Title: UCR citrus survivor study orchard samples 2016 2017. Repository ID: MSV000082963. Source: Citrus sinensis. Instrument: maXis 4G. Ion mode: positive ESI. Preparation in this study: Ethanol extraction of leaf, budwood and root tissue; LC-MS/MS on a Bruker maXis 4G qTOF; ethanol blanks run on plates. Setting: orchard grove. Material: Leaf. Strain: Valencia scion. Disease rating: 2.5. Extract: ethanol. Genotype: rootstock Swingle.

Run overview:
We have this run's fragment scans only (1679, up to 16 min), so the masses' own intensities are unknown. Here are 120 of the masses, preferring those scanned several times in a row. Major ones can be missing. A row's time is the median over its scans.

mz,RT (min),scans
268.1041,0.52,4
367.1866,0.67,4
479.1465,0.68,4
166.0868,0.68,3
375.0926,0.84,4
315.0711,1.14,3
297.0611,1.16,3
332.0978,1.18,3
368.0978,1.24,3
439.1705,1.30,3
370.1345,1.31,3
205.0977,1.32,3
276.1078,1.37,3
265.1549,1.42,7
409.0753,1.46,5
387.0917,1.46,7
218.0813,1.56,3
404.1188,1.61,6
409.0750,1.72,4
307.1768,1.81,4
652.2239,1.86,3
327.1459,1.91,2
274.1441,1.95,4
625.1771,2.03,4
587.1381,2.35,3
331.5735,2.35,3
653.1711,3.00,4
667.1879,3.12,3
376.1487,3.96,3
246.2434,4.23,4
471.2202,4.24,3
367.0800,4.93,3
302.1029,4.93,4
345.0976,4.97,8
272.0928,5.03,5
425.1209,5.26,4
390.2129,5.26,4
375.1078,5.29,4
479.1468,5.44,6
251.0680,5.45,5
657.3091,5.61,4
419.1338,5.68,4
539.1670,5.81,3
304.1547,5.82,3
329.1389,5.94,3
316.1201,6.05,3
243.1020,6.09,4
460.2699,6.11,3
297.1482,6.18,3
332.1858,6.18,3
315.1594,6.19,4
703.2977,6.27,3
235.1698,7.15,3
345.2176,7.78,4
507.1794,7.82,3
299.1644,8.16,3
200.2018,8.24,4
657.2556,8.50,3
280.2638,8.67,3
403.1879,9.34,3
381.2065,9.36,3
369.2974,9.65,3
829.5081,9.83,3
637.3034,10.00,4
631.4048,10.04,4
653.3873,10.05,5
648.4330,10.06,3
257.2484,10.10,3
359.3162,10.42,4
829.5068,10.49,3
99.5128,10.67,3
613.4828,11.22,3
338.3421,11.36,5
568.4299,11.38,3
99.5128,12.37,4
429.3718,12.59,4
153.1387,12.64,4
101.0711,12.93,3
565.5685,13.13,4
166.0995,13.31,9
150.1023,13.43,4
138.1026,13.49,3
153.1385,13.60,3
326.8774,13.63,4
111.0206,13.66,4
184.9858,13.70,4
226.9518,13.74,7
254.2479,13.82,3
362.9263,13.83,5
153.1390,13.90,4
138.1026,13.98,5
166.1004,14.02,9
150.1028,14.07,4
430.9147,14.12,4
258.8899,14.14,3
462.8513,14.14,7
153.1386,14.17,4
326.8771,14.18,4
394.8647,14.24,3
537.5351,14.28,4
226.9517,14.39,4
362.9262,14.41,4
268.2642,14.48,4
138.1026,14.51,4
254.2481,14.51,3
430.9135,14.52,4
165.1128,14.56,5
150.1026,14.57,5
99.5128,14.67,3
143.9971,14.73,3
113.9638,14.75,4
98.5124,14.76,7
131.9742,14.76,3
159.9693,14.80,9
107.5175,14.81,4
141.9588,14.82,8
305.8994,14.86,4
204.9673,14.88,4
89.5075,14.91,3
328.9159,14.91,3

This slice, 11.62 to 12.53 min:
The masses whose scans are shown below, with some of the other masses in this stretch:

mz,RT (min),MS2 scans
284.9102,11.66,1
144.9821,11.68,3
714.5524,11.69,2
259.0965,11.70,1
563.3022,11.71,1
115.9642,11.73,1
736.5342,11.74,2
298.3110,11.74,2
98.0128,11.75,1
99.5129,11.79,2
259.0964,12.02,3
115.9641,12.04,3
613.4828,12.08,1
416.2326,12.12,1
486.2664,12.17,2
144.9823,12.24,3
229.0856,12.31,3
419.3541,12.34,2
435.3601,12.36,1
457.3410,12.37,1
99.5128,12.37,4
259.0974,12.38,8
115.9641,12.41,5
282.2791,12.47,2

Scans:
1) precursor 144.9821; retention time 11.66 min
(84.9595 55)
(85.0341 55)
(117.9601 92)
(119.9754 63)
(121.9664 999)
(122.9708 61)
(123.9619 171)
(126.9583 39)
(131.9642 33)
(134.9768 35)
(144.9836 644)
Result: Likely inorganic or metal-containing ion. (p = 0.80)

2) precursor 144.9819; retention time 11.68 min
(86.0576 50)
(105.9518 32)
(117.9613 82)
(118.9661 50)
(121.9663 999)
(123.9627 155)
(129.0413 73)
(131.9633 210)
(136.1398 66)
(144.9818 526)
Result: Likely inorganic or metal-containing ion. (p = 0.80)

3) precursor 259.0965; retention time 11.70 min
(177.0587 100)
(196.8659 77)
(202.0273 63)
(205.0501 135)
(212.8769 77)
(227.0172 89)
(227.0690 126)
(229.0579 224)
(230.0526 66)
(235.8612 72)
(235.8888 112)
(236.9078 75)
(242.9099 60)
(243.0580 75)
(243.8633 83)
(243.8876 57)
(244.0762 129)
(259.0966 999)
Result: Ion formula probably C15H15O4+.

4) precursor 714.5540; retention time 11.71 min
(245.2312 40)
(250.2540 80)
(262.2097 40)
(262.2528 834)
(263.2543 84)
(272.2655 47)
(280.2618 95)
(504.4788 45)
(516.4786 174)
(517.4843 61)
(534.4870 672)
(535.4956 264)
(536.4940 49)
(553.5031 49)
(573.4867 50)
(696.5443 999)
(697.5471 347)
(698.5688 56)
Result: C40H76NO9+; most likely C40H75NO9 as [M+H]+. No structure assigned. (p = 0.94). Class: Sphingolipids.
Peaks:
  250.2540 C17H32N+
  262.2528 C18H32N+
  504.4788 C33H62NO2+
  516.4786 C34H62NO2+
  573.4867 C37H65O4+
  696.5443 C40H74NO8+ (H2O lost)

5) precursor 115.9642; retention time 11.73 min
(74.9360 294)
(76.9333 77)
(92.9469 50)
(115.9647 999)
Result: Likely inorganic or metal-containing ion. This scan alone may not settle the call. (p = 0.78)

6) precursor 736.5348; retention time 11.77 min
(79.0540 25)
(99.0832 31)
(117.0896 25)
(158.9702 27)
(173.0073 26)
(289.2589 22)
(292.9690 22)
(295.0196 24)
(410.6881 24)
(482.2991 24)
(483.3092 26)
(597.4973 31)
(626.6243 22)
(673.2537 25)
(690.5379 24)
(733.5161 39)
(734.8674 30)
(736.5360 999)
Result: Appears at about the same time as scan 4, and together they fit one molecule, C40H75NO9, as [M+H]+ there and [M+Na]+ here. The ion is then C40H75NNaO9+.

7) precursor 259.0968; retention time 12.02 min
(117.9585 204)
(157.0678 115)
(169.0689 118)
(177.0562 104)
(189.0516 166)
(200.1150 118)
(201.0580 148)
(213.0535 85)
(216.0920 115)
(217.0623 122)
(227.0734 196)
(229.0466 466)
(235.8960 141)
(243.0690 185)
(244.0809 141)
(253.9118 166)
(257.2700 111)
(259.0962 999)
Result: Ion formula probably C15H15O4+. Much of the strong signal is not assigned to this ion.

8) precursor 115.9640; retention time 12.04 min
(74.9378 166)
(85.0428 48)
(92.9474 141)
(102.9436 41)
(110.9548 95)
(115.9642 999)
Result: Likely inorganic or metal-containing ion. (p = 0.80)

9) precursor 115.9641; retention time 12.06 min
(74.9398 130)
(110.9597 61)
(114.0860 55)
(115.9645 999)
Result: Likely inorganic or metal-containing ion. This scan alone may not settle the call. (p = 0.78)

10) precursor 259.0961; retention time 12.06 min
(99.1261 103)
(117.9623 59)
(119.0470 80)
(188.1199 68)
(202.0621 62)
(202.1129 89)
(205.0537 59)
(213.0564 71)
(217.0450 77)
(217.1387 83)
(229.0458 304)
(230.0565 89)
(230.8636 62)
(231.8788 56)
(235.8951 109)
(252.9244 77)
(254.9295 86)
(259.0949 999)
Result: No confident formula. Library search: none.

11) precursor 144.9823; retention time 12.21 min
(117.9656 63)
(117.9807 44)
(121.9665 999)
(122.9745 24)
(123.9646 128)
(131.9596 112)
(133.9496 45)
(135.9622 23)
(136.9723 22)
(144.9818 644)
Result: Likely inorganic or metal-containing ion. (p = 0.80)

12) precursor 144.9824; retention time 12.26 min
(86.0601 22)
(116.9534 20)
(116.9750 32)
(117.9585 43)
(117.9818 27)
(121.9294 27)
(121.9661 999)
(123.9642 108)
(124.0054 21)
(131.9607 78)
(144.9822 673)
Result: Likely inorganic or metal-containing ion. (p = 0.80)

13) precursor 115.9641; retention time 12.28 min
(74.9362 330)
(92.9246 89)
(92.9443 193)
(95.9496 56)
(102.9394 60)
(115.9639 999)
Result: Likely inorganic or metal-containing ion. (p = 0.80)

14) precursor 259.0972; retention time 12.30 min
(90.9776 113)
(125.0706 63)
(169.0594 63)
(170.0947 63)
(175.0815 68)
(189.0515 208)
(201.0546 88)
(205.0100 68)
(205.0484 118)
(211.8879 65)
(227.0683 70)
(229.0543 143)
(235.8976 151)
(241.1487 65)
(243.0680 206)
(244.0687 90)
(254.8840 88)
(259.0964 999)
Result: Ion formula probably C15H15O4+.

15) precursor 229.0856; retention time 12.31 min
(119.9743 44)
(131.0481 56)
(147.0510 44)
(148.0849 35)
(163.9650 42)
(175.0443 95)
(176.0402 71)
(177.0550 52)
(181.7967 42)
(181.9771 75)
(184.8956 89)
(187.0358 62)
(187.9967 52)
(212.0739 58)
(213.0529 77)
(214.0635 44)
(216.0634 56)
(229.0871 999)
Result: The ion is C14H13O3+. This scan alone may not settle the call.

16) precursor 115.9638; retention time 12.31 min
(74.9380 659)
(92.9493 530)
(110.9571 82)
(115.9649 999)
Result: Likely inorganic or metal-containing ion. (p = 0.80)

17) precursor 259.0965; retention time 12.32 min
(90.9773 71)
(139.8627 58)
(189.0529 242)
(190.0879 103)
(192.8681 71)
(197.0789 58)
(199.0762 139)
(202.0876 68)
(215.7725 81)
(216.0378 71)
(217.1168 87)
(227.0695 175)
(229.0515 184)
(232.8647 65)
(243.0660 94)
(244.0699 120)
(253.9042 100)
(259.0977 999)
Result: C15H15O4+; most likely C15H14O4 as [M+H]+. No structure assigned.

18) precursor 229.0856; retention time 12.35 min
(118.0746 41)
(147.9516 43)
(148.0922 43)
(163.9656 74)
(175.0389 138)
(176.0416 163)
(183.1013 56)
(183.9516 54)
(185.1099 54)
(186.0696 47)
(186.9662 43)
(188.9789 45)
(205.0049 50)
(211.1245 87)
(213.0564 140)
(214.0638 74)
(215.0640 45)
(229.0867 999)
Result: The ion is C14H13O3+. This scan alone may not settle the call.

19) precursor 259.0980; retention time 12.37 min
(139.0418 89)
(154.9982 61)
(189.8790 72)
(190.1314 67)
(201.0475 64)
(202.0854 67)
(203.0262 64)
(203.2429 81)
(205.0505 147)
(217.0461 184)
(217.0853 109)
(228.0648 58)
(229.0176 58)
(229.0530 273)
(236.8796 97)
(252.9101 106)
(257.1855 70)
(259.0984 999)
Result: The ion is C15H15O4+. This scan alone may not settle the call.

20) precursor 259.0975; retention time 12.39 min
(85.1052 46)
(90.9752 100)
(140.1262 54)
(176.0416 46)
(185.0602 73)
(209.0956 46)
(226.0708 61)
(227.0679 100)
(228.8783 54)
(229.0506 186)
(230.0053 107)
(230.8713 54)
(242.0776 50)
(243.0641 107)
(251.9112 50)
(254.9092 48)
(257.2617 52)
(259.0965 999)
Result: The ion is C15H15O4+. This scan alone may not settle the call.

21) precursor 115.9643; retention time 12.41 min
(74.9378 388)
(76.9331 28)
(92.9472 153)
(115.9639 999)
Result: Likely inorganic or metal-containing ion. This scan alone may not settle the call. (p = 0.78)

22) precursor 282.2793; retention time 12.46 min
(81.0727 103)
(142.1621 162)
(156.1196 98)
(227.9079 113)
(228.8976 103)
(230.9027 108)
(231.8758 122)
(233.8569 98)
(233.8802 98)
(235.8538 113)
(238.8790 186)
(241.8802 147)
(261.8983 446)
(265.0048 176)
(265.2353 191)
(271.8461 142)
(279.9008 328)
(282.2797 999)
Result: Ion formula probably C18H36NO+. Much of the strong signal is not assigned to this ion.

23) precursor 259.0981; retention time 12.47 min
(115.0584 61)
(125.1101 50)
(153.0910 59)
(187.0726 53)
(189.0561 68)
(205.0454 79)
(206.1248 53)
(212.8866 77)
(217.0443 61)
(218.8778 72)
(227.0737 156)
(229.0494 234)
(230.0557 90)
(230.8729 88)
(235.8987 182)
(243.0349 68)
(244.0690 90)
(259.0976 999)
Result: No confident formula. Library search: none.

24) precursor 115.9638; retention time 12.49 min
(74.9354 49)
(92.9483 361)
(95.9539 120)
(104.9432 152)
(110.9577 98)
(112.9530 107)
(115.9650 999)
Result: Likely inorganic or metal-containing ion. This scan alone may not settle the call. (p = 0.78)

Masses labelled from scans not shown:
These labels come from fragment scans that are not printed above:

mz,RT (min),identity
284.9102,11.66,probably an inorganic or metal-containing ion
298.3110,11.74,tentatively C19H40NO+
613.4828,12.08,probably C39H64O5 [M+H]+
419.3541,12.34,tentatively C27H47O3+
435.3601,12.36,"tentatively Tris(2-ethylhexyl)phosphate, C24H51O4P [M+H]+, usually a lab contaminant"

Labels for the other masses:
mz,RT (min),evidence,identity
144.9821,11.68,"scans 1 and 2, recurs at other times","probably an inorganic or metal-containing ion (perhaps background, or a peak's tail)"
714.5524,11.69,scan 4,probably C40H75NO9 [M+H]+
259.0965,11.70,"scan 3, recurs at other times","tentatively C15H15O4+ (perhaps background, or a peak's tail)"
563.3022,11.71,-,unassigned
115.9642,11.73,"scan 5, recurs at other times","probably an inorganic or metal-containing ion (perhaps background, or a peak's tail)"
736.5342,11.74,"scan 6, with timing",probably [M+Na]+ of the molecule that gives 714.5524 (C40H75NO9)
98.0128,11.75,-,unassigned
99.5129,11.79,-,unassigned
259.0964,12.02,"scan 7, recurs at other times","tentatively C15H15O4+ (the spectrum may be mixed) (perhaps background, or a peak's tail)"
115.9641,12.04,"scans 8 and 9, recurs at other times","probably an inorganic or metal-containing ion (perhaps background, or a peak's tail)"
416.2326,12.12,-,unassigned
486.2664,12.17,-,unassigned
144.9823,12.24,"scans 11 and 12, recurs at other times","probably an inorganic or metal-containing ion (perhaps background, or a peak's tail)"
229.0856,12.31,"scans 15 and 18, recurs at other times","probably C14H13O3+ (perhaps background, or a peak's tail)"
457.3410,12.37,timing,"probably [M+Na]+ of the molecule that gives 435.3601 (tentatively Tris(2-ethylhexyl)phosphate), usually a lab contaminant"
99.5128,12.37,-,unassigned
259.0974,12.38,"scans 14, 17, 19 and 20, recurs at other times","probably C15H14O4 [M+H]+ (perhaps background, or a peak's tail)"
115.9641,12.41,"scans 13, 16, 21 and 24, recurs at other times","probably an inorganic or metal-containing ion (perhaps background, or a peak's tail)"
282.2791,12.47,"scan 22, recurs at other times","tentatively C18H36NO+ (the spectrum may be mixed) (perhaps background, or a peak's tail)"

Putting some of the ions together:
- At 11.69 min, 2 masses probably come from one molecule, C40H75NO9: 714.5524 [M+H]+ and 736.5342 [M+Na]+.
- At 12.36 min, 2 masses probably come from one molecule, tentatively Tris(2-ethylhexyl)phosphate (C24H51O4P), usually a lab contaminant: 435.3601 [M+H]+ and 457.3410 [M+Na]+.